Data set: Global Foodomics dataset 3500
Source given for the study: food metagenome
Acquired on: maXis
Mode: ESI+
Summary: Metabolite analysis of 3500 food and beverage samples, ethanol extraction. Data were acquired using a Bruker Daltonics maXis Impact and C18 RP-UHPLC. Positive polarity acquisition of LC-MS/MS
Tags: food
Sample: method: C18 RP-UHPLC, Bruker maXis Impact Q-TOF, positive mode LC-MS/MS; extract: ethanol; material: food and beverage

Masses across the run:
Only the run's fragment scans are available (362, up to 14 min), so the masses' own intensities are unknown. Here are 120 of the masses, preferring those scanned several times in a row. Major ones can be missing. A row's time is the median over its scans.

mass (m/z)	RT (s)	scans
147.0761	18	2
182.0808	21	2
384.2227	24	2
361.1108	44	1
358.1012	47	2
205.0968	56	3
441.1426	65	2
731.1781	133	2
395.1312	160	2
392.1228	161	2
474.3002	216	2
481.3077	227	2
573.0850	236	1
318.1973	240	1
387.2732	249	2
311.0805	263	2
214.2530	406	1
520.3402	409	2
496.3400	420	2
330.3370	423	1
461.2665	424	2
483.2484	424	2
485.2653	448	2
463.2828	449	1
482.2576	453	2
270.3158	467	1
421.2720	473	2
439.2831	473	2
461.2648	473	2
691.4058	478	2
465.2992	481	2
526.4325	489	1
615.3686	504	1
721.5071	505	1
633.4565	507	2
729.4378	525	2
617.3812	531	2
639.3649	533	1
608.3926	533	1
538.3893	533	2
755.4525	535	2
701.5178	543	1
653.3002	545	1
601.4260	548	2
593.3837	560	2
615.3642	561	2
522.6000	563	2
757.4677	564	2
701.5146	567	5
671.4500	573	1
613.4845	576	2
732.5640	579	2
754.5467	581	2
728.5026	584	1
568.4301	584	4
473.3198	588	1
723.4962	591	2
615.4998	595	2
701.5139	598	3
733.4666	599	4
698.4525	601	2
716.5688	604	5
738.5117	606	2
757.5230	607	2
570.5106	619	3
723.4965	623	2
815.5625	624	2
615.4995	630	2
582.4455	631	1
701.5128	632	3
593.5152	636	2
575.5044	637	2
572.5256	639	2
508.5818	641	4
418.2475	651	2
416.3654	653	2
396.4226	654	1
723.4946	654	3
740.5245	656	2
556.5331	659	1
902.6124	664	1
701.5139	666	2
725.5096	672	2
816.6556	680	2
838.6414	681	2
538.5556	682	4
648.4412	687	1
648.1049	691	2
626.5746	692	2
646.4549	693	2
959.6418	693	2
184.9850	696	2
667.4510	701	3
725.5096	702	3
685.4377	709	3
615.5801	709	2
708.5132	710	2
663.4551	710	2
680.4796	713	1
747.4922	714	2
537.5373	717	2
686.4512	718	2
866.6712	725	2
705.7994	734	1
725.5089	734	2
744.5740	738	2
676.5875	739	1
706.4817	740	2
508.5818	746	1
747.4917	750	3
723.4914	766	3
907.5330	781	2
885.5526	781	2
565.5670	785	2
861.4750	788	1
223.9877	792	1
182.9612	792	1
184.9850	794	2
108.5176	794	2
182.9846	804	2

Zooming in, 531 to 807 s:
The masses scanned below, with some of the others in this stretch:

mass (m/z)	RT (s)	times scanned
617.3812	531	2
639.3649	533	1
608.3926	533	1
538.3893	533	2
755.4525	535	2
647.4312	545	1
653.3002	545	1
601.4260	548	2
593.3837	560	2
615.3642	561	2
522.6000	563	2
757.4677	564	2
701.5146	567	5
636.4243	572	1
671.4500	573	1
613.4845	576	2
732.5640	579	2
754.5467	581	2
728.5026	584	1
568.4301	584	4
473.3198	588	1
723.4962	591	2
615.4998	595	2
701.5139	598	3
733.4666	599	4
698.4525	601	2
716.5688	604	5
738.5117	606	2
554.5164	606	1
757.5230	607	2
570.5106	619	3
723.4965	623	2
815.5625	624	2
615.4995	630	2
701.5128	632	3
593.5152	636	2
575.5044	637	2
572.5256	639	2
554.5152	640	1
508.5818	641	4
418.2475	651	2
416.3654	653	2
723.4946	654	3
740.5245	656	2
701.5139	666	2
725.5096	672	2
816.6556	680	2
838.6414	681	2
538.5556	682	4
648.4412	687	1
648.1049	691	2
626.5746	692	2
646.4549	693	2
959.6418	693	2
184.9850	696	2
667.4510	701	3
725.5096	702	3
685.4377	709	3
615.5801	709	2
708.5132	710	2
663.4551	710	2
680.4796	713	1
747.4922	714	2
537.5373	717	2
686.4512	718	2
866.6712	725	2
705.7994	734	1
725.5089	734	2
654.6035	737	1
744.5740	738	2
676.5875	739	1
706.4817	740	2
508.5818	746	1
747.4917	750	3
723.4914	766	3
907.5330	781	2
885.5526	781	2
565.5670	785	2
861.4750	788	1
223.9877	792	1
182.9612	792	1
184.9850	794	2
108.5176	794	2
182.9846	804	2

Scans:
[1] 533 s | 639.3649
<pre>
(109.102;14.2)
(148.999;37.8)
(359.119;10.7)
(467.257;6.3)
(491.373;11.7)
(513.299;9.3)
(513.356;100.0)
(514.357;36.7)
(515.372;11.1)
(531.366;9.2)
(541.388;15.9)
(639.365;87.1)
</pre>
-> Ion formula probably C32H57NaO9P+.
Fragment ions: m/z 639.365 C32H57NaO9P+ precursor; m/z 541.388 C32H54NaO5+ (loss of H3PO4); m/z 515.372 C30H52NaO5+; m/z 467.257 C25H40O6P+; m/z 109.102 C8H13+

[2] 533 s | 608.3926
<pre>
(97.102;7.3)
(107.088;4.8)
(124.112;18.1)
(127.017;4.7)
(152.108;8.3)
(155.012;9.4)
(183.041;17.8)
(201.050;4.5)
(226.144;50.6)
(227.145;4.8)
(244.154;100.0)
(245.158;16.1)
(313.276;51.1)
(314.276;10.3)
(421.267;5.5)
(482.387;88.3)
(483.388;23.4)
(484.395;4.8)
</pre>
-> A weak lead: LPS 24:1, C30H58NO9P, [M+H]+. A better scan would help confirm this.
Fragment ions: m/z 484.395 C28H55NO3P+; m/z 482.387 C28H52NO5+; m/z 313.276 C19H37O3+; m/z 244.154 C12H22NO4+; m/z 226.144 C12H20NO3+; m/z 183.041 C5H12O5P+; m/z 152.108 C9H14NO+; m/z 124.112 C8H14N+; m/z 97.102 C7H13+

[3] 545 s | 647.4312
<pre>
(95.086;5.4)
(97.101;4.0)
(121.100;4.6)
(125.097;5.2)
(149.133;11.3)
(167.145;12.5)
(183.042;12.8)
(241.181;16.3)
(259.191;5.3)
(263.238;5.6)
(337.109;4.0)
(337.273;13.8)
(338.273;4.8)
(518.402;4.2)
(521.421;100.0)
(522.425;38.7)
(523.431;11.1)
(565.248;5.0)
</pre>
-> Likely formula C34H63O9P ([M+H]+, ion C34H64O9P+).
Fragment ions: m/z 521.421 C32H57O5+; m/z 337.273 C21H37O3+; m/z 263.238 C18H31O+; m/z 259.191 C14H27O4+; m/z 241.181 C14H25O3+; m/z 183.042 C5H12O5P+; m/z 149.133 C11H17+; m/z 125.097 C8H13O+; m/z 95.086 C7H11+
Structure candidates for C34H63O9P [M+H]+, most likely first: 0.11 CCCCCC=CCC=CCCCCCCCC(=O)OC(COC(=O)CCCCCCCCCCO)COP(=O)(O)OCC (in silico); 0.05 CCCCCC=CCC=CCCCCCCCC(=O)OCC(COP(=O)(O)OCC)OC(=O)CCCCCCCCCCO (in silico); 0.84 other

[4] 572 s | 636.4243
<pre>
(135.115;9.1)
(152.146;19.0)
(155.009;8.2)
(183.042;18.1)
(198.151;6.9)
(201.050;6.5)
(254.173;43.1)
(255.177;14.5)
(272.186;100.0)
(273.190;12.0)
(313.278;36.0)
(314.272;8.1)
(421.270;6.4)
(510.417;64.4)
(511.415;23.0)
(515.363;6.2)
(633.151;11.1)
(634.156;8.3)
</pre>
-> Likely formula C32H62NO9P ([M+H]+, ion C32H63NO9P+). Likely class: Glycerophospholipids.
Fragment ions: m/z 510.417 C30H56NO5+; m/z 421.270 C21H42O6P+; m/z 313.278 C22H35N+•; m/z 272.186 C14H26NO4+; m/z 183.042 C5H12O5P+

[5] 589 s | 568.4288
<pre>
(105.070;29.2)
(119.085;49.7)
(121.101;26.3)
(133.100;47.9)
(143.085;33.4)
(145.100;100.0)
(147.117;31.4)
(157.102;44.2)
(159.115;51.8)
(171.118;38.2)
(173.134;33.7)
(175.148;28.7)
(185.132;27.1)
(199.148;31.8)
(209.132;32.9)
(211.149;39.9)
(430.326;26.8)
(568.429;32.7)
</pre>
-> Small ions: 171.118 C13H15+, 157.102 C12H13+, 147.117 C11H15+, 143.085 C11H11+, 121.101 C9H13+, 119.085 C9H11+, 105.070 C8H9+.

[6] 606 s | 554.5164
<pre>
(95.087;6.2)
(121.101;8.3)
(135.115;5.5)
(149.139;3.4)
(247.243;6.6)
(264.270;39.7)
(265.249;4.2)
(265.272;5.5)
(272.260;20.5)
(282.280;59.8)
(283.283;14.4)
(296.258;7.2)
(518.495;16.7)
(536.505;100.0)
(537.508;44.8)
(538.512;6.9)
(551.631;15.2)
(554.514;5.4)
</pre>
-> Ion formula C34H68NO4+; adduct and structure open.
Fragment ions: m/z 554.514 C34H68NO4+ precursor; m/z 536.505 C34H66NO3+ (loss of H2O); m/z 518.495 C34H64NO2+ (loss of 2 H2O); m/z 296.258 C18H34NO2+; m/z 282.280 C18H36NO+; m/z 264.270 C18H34N+; m/z 247.243 C18H31+; m/z 121.101 C9H13+

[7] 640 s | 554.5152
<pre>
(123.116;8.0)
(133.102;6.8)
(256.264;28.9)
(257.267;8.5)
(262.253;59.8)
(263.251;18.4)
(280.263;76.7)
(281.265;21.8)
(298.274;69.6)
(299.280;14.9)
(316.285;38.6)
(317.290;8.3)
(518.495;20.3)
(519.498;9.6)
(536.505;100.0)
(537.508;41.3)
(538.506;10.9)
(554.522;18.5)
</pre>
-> Ion formula C34H68NO4+; adduct and structure open.
Fragment ions: m/z 536.505 C34H66NO3+ (loss of H2O); m/z 518.495 C34H64NO2+ (loss of 2 H2O); m/z 316.285 C18H38NO3+; m/z 298.274 C18H36NO2+; m/z 280.263 C18H34NO+; m/z 262.253 C18H32N+; m/z 256.264 C16H34NO+; m/z 133.102 C10H13+; m/z 123.116 C9H15+

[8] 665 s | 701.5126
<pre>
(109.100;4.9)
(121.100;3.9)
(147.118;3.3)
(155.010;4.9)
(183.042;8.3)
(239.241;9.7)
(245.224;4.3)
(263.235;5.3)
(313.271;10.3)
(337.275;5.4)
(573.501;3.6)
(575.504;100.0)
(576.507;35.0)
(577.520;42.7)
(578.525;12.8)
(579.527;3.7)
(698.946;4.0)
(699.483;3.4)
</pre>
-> Tentatively CCCCCC=CCC=CCCCCCCCC(=O)OCC(COP(=O)(O)OCC)OC(=O)CCCCCCCCCCCCCCC or a related isomer (C39H73O8P, [M+H]+). Likely class: Glycerophospholipids.
Fragment ions: m/z 577.520 C37H69O4+; m/z 575.504 C37H67O4+; m/z 337.275 C21H37O3+; m/z 313.271 C19H37O3+; m/z 263.235 C18H31O+; m/z 183.042 C5H12O5P+; m/z 155.010 C3H8O5P+

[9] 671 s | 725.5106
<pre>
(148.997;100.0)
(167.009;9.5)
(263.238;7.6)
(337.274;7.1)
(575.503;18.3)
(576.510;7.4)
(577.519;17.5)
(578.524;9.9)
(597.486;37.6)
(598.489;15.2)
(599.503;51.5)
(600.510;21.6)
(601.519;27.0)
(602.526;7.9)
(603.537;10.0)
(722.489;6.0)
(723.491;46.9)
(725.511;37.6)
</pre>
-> Likely formula C39H75O8P ([M+Na]+, ion C39H75NaO8P+). Likely class: Glycerophospholipids.
Fragment ions: m/z 725.511 C39H75NaO8P+ precursor; m/z 601.519 C37H70NaO4+; m/z 599.503 C37H68NaO4+; m/z 337.274 C21H37O3+; m/z 263.238 C18H31O+; m/z 148.997 C2H7NaO4P+

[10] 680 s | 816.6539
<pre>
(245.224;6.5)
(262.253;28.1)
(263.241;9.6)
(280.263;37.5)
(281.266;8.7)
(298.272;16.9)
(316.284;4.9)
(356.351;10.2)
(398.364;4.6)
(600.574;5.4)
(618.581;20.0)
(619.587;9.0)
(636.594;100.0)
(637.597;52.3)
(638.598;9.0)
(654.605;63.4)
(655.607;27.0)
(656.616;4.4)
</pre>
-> A weak lead: HexCer 40:1;O4, C46H89NO10, [M+H]+.
Fragment ions: m/z 656.616 C40H82NO5+; m/z 654.605 C40H80NO5+; m/z 636.594 C40H78NO4+; m/z 618.581 C40H76NO3+; m/z 398.364 C24H48NO3+; m/z 356.351 C22H46NO2+; m/z 316.284 C18H38NO3+; m/z 298.272 C18H36NO2+; m/z 280.263 C18H34NO+; m/z 262.253 C18H32N+

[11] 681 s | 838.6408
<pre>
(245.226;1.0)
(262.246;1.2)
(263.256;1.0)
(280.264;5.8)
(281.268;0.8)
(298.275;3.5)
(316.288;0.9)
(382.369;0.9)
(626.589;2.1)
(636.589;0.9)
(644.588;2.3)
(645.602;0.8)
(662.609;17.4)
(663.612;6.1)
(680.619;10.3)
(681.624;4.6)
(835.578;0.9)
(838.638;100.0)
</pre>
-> Comes out with scan 10, and together they fit one molecule, C46H89NO10, as [M+H]+ there and [M+Na]+ here. A weak lead: HexCer 40:1;O4, C46H89NO10, [M+Na]+. This ion alone may not settle the call.
Fragment ions: m/z 838.638 C46H89NNaO10+ precursor; m/z 645.602 C39H81O6+; m/z 626.589 C40H77NNaO2+; m/z 382.369 C24H48NO2+; m/z 298.275 C18H36NO2+; m/z 280.264 C18H34NO+; m/z 245.226 C18H29+

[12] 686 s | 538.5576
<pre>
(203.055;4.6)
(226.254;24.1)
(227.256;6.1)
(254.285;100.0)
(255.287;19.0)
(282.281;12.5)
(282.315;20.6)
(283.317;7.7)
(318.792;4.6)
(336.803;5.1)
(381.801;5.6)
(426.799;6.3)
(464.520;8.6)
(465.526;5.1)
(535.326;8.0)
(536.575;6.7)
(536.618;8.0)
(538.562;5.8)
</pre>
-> Likely formula C35H71NO2 ([M+H]+, ion C35H72NO2+).
Fragment ions: m/z 538.562 C35H72NO2+ precursor; m/z 464.520 C32H66N+ (loss of C3H6O2); m/z 282.315 C19H40N+; m/z 282.281 C18H36NO+; m/z 254.285 C17H36N+; m/z 226.254 C15H32N+

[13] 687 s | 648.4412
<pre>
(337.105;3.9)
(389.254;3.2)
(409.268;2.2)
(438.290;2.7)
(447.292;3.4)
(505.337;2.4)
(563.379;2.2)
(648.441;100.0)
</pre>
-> Ion formula probably C39H63NNaO3S+. A better scan would help confirm this.

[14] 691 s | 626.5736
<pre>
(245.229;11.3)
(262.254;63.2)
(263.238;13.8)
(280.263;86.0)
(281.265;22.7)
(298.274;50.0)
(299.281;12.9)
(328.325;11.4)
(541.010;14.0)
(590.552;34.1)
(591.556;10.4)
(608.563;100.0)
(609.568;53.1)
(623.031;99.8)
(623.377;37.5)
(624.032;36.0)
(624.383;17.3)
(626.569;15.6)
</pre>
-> A weak lead: Cer 38:1;O4, C38H75NO5, [M+H]+.
Fragment ions: m/z 626.569 C38H76NO5+ precursor; m/z 608.563 C38H74NO4+ (loss of H2O); m/z 590.552 C38H72NO3+ (loss of 2 H2O); m/z 298.274 C18H36NO2+; m/z 280.263 C18H34NO+; m/z 263.238 C18H31O+; m/z 262.254 C18H32N+

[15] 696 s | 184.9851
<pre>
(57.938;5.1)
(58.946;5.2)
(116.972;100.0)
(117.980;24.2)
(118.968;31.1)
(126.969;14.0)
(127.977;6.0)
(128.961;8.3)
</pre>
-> Likely inorganic or metal-containing ion.

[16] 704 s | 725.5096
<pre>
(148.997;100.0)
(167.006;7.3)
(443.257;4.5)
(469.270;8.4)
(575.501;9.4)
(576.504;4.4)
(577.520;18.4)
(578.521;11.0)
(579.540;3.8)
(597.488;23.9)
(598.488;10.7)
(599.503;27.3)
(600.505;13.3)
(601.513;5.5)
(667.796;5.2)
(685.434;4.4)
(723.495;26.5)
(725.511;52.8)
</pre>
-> Likely formula C39H75O8P ([M+Na]+, ion C39H75NaO8P+). Likely class: Glycerophospholipids.
Fragment ions: m/z 725.511 C39H75NaO8P+ precursor; m/z 601.513 C37H70NaO4+; m/z 599.503 C37H68NaO4+; m/z 469.270 C23H43NaO6P+; m/z 443.257 C23H40O6P+; m/z 148.997 C2H7NaO4P+

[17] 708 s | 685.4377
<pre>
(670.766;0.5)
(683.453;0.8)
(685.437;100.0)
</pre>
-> Ion formula C42H63NaO4P+; adduct and structure open. This ion alone may not settle the call.

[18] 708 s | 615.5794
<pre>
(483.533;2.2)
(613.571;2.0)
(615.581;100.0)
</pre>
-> Ion formula probably C38H76N2NaO2+. A better scan would help confirm this.

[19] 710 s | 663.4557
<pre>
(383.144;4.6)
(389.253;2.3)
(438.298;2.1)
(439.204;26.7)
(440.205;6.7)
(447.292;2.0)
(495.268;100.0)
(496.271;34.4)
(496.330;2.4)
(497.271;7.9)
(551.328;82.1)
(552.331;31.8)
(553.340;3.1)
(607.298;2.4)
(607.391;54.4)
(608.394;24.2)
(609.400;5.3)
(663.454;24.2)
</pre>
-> Neutral formula C42H63O4P ([M+H]+); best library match Tris(2,4-di-tert-butylphenyl)phosphate, SMILES CC(C)(C)c1ccc(OP(=O)(Oc2ccc(C(C)(C)C)cc2C(C)(C)C)Oc2ccc(C(C)(C)C)cc2C(C)(C)C)c(C(C)(C)C)c1. Compound class: Organic acids and derivatives / Organic phosphoric acids and derivatives.
Fragment ions: m/z 663.454 C42H64O4P+ precursor; m/z 607.391 C38H56O4P+ (loss of C4H8); m/z 553.340 C34H50O4P+; m/z 551.328 C34H48O4P+; m/z 495.268 C30H40O4P+; m/z 439.204 C26H32O4P+

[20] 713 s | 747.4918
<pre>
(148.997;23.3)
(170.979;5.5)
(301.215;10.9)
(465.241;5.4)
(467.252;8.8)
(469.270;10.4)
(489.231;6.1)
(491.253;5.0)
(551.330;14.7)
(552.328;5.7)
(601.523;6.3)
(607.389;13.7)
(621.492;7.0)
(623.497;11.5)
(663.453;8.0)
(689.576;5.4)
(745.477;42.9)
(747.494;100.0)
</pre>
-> Ion formula probably C41H73NaO8P+.

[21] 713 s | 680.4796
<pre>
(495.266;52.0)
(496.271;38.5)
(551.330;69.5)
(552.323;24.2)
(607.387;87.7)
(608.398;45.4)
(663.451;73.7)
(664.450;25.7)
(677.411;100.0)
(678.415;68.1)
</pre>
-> Appears at about the same time as scan 19, and the two masses fit one molecule, C42H63O4P, as [M+H]+ there and [M+NH4]+ here. So this ion is probably C42H67NO4P+.
Fragment ions: m/z 664.450 C41H63NO4P+ (loss of CH4); m/z 663.451 C42H64O4P+ (loss of NH3); m/z 608.398 C38H57O4P+•; m/z 607.387 C38H56O4P+ (loss of C4H11N); m/z 552.323 C33H47NO4P+; m/z 551.330 C34H48O4P+; m/z 496.271 C30H41O4P+•; m/z 495.266 C30H40O4P+

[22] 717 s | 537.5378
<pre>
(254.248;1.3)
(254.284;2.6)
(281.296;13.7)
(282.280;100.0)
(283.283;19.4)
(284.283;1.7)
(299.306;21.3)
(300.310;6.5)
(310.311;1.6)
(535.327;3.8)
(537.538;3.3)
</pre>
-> Tentatively N-[2-(hexadecanoylamino)ethyl]hexadecanamide, CCCCCCCCCCCCCCCC(=O)NCCNC(=O)CCCCCCCCCCCCCCC or a related isomer (C34H68N2O2, [M+H]+). Likely class: Fatty Acyls.
Fragment ions: m/z 537.538 C34H69N2O2+ precursor; m/z 299.306 C18H39N2O+; m/z 282.280 C18H36NO+; m/z 281.296 C18H37N2+

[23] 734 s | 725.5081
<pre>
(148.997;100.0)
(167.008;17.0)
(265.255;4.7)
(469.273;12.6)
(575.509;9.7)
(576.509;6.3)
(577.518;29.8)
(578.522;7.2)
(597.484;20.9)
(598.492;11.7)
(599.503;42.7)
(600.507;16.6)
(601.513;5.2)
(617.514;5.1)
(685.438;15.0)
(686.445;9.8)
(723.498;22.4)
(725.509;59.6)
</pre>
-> Likely formula C39H75O8P ([M+Na]+, ion C39H75NaO8P+). Likely class: Glycerophospholipids.
Fragment ions: m/z 725.509 C39H75NaO8P+ precursor; m/z 599.503 C37H68NaO4+; m/z 265.255 C18H33O+; m/z 167.008 C2H9NaO5P+; m/z 148.997 C2H7NaO4P+

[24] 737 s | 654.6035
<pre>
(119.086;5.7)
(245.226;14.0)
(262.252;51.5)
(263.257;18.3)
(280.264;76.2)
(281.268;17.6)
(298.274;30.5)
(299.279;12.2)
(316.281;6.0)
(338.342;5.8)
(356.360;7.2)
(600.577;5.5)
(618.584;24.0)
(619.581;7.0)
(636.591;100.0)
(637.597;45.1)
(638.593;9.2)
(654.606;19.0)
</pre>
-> Likely formula C40H79NO5 ([M+H]+, ion C40H80NO5+).
Fragment ions: m/z 654.606 C40H80NO5+ precursor; m/z 636.591 C40H78NO4+ (loss of H2O); m/z 618.584 C40H76NO3+ (loss of 2 H2O); m/z 338.342 C22H44NO+; m/z 298.274 C18H36NO2+; m/z 280.264 C18H34NO+; m/z 262.252 C18H32N+; m/z 245.226 C18H29+; m/z 119.086 C9H11+

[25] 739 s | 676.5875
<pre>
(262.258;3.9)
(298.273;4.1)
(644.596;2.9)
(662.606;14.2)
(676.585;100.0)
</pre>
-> Elutes with scan 24, and the two masses fit one molecule, C40H79NO5, as [M+H]+ there and [M+Na]+ here. So this ion is probably C40H79NNaO5+.

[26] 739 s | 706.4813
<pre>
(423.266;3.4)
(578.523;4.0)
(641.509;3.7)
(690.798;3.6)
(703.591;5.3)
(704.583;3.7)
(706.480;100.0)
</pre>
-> Ion formula probably C40H69NO7P+. A better scan would help confirm this.

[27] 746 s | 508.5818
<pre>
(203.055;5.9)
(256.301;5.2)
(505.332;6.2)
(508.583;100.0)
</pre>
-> Ion formula probably C35H74N+.

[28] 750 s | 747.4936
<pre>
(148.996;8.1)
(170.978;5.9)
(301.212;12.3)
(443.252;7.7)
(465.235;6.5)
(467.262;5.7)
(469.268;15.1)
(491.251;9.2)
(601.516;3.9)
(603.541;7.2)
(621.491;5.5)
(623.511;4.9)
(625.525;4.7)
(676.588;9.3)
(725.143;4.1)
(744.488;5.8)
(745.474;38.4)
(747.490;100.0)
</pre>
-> Ion formula C41H73NaO8P+; adduct and structure open. A better scan would help confirm this.

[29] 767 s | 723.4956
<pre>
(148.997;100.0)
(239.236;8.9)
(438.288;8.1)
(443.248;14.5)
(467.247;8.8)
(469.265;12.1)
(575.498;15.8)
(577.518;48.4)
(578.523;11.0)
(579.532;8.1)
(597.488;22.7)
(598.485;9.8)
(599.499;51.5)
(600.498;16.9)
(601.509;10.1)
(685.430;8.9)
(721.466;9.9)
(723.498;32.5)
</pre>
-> Likely formula C39H73O8P ([M+Na]+, ion C39H73NaO8P+). Likely class: Glycerophospholipids.
Fragment ions: m/z 723.498 C39H73NaO8P+ precursor; m/z 599.499 C37H68NaO4+; m/z 239.236 C16H31O+; m/z 148.997 C2H7NaO4P+
Structure candidates for C39H73O8P [M+Na]+, most likely first: 0.23 1-palmitoyl-2-linoleoyl-glycero-3-phosphoethanol, CCCCCC=CCC=CCCCCCCCC(=O)OC(COC(=O)CCCCCCCCCCCCCCC)COP(=O)(O)OCC; 0.11 CCCCCC=CCC=CCCCCCCCC(=O)OCC(COP(=O)(O)OCC)OC(=O)CCCCCCCCCCCCCCC; 0.08 CCCCCC=CCC=CCCCCCCCC(=O)OC(COC(=O)C(C)CCCCCCCCCCCCC)COP(=O)(O)OCC; 0.04 CCCCC=CCC=CCCCCCCCC(=O)OC(COC(=O)CCCCCCCCCCCCCCCC)COP(=O)(O)OCC; 0.03 CCCCCCC=CCC=CCCCCCCCC(=O)OC(COC(=O)CCCCCCCCCCCCCC)COP(=O)(O)OCC; 0.51 other

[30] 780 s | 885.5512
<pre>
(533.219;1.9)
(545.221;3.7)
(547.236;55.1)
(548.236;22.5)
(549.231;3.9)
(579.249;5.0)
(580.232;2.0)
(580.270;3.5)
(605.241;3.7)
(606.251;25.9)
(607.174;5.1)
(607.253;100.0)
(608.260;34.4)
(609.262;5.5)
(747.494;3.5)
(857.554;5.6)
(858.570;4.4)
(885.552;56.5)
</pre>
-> Likely formula C55H72N4O6 ([M+H]+, ion C55H73N4O6+).
Fragment ions: m/z 885.552 C55H73N4O6+ precursor; m/z 857.554 C54H73N4O5+ (loss of CO); m/z 607.253 C35H35N4O6+; m/z 606.251 C35H34N4O6+•; m/z 579.249 C35H35N2O6+; m/z 547.236 C33H31N4O4+

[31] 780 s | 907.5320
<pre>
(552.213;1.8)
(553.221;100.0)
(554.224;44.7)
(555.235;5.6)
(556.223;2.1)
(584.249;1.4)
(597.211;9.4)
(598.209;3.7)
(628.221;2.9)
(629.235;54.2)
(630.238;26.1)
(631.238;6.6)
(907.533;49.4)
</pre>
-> Appears at about the same time as scan 30, and together they fit one molecule, C55H72N4O6, as [M+H]+ there and [M+Na]+ here. So this ion is probably C55H72N4NaO6+.
Fragment ions: m/z 907.533 C55H72N4NaO6+ precursor; m/z 597.211 C34H30N4NaO5+
Structure candidates for C55H72N4O6 [M+Na]+, most likely first: 0.23 Pheophytin-b, C=Cc1c(C)c2cc3nc(c4c5[nH]c(cc6nc(cc1[nH]2)C(C=O)=C6CC)c(C)c5C(=O)C4C(=O)OC)C(CCC(=O)OCC=C(C)CCCC(C)CCCC(C)CCCC(C)C)C3C; 0.04 C=CC1=C(C)C2=NC1=CC1=NC(=CC3=NC4=C(C5=NC(=C2)C(C)C5CC(O)C(=O)OCC=C(C)CCCC(C)CCCC(C)CCCC(C)C)C(C(=O)OC)C(=O)C4=C3C)C(CC)=C1C; 0.73 other

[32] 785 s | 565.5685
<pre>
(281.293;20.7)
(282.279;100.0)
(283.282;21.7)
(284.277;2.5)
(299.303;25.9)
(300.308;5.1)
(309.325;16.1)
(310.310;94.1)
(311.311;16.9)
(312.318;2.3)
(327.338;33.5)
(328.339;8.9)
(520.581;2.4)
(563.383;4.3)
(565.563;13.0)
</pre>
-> [M+H]+ of C36H72N2O2; probably N-[2-(hexadecanoylamino)ethyl]octadecanamide, CCCCCCCCCCCCCCCCCC(=O)NCCNC(=O)CCCCCCCCCCCCCCC or a near isomer. Likely class: Fatty Acyls. A better scan would help confirm this.
Fragment ions: m/z 565.563 C36H73N2O2+ precursor; m/z 327.338 C20H43N2O+; m/z 310.310 C20H40NO+; m/z 309.325 C20H41N2+; m/z 282.279 C18H36NO+

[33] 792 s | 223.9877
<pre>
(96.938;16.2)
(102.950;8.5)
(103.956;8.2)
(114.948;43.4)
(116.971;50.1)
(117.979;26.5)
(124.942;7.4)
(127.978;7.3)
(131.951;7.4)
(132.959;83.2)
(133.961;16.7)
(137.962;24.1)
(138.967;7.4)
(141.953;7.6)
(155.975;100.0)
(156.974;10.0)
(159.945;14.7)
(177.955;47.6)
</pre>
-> Likely inorganic or metal-containing ion.

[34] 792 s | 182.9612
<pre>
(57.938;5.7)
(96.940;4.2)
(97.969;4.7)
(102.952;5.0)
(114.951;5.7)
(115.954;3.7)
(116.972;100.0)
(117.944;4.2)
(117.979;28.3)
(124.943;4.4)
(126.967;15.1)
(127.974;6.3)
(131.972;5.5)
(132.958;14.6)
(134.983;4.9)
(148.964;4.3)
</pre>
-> Likely inorganic or metal-containing ion.

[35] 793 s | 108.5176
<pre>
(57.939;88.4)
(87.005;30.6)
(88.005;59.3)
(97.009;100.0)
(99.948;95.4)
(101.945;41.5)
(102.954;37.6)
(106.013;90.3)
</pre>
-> Likely inorganic or metal-containing ion. A better scan would help confirm this.

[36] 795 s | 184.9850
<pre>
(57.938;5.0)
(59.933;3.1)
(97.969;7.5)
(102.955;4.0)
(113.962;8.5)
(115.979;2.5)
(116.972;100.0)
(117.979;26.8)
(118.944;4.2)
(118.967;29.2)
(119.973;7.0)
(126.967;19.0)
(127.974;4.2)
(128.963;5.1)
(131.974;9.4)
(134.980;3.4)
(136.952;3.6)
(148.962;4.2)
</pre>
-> Likely inorganic or metal-containing ion.

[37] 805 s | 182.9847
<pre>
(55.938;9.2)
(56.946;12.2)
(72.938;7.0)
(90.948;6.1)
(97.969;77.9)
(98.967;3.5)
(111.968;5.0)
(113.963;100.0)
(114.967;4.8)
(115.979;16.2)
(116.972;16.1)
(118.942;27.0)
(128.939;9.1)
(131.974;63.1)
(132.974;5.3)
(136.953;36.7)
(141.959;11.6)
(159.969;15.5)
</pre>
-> Likely inorganic or metal-containing ion.

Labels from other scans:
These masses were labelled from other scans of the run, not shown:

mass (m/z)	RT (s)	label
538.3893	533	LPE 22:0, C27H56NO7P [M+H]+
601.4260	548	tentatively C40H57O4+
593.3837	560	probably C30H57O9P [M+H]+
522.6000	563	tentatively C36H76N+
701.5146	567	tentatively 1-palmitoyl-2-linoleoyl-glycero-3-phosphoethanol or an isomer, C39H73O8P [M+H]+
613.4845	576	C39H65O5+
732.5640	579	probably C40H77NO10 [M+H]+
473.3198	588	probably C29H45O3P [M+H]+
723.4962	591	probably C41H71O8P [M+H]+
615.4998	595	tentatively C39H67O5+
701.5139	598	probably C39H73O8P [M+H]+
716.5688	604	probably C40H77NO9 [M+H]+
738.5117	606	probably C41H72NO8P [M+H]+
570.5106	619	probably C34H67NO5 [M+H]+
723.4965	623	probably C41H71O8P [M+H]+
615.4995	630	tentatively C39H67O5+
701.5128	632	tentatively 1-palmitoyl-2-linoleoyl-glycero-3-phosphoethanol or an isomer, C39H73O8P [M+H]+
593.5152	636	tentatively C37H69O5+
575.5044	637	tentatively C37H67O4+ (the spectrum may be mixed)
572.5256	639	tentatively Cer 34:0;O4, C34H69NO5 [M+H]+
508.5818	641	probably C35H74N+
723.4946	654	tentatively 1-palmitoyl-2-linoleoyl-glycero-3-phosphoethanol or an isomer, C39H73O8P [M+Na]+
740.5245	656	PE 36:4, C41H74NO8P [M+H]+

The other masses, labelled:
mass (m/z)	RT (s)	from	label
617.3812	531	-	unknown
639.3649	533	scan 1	tentatively C32H57NaO9P+
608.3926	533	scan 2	tentatively LPS 24:1, C30H58NO9P [M+H]+
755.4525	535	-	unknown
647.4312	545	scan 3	probably C34H63O9P [M+H]+
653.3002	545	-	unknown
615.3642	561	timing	probably [M+Na]+ of the molecule that gives 593.3837 (C30H57O9P)
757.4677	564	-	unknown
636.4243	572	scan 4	probably C32H62NO9P [M+H]+
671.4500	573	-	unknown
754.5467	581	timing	probably [M+Na]+ of the molecule that gives 732.5640 (C40H77NO10)
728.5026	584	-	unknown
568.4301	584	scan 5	unknown
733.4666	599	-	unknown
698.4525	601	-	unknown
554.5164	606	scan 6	C34H68NO4+
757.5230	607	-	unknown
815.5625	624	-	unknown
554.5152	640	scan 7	C34H68NO4+
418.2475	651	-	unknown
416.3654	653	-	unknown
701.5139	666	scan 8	tentatively CCCCCC=CCC=CCCCCCCCC(=O)OCC(COP(=O)(O)OCC)OC(=O)CCCCCCCCCCCCCCC or an isomer, C39H73O8P [M+H]+
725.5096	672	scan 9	probably C39H75O8P [M+Na]+
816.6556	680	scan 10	tentatively HexCer 40:1;O4, C46H89NO10 [M+H]+
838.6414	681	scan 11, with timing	probably [M+Na]+ of the molecule that gives 816.6556 (tentatively HexCer 40:1;O4)
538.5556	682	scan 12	probably C35H71NO2 [M+H]+
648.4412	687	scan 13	tentatively C39H63NNaO3S+
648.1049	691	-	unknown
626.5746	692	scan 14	tentatively Cer 38:1;O4, C38H75NO5 [M+H]+
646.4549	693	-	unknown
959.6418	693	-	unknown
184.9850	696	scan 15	probably an inorganic or metal-containing ion
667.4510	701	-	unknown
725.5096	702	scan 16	probably C39H75O8P [M+Na]+
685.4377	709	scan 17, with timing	probably [M+Na]+ of the molecule that gives 663.4551 (putatively Tris(2,4-di-tert-butylphenyl)phosphate), usually a lab contaminant
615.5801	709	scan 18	tentatively C38H76N2NaO2+
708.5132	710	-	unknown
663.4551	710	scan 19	putatively Tris(2,4-di-tert-butylphenyl)phosphate, C42H63O4P [M+H]+, usually a lab contaminant
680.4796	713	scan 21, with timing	probably [M+NH4]+ of the molecule that gives 663.4551 (putatively Tris(2,4-di-tert-butylphenyl)phosphate), usually a lab contaminant
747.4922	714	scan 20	tentatively C41H73NaO8P+
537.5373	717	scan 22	tentatively N-[2-(hexadecanoylamino)ethyl]hexadecanamide or an isomer, C34H68N2O2 [M+H]+, usually a lab contaminant
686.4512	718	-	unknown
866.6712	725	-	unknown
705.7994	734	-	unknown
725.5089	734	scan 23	probably C39H75O8P [M+Na]+
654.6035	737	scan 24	probably C40H79NO5 [M+H]+
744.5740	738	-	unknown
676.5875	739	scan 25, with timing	probably [M+Na]+ of the molecule that gives 654.6035 (C40H79NO5)
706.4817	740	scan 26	tentatively C40H69NO7P+
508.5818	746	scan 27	tentatively C35H74N+
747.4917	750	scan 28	probably C41H73NaO8P+
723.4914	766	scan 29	probably C39H73O8P [M+Na]+
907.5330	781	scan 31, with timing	probably [M+Na]+ of the molecule that gives 885.5526 (C55H72N4O6)
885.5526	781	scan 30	probably C55H72N4O6 [M+H]+
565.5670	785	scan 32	likely N-[2-(hexadecanoylamino)ethyl]octadecanamide or an isomer, C36H72N2O2 [M+H]+, usually a lab contaminant
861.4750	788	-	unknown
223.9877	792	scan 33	probably an inorganic or metal-containing ion
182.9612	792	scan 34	probably an inorganic or metal-containing ion
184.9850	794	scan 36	probably an inorganic or metal-containing ion
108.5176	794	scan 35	probably an inorganic or metal-containing ion
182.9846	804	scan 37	probably an inorganic or metal-containing ion

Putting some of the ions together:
- At 560 s, 2 masses probably come from one molecule, C30H57O9P: 593.3837 [M+H]+ and 615.3642 [M+Na]+.
- At 579 s, 2 masses probably come from one molecule, C40H77NO10: 732.5640 [M+H]+ and 754.5467 [M+Na]+.
- At 680 s, 2 masses probably come from one molecule, tentatively HexCer 40:1;O4 (C46H89NO10): 816.6556 [M+H]+ and 838.6414 [M+Na]+.
- At 710 s, 3 masses probably come from one molecule, putatively Tris(2,4-di-tert-butylphenyl)phosphate (C42H63O4P), usually a lab contaminant: 663.4551 [M+H]+, 685.4377 [M+Na]+ and 680.4796 [M+NH4]+.
- At 737 s, 2 masses probably come from one molecule, C40H79NO5: 654.6035 [M+H]+ and 676.5875 [M+Na]+.
- At 781 s, 2 masses probably come from one molecule, C55H72N4O6: 885.5526 [M+H]+ and 907.5330 [M+Na]+.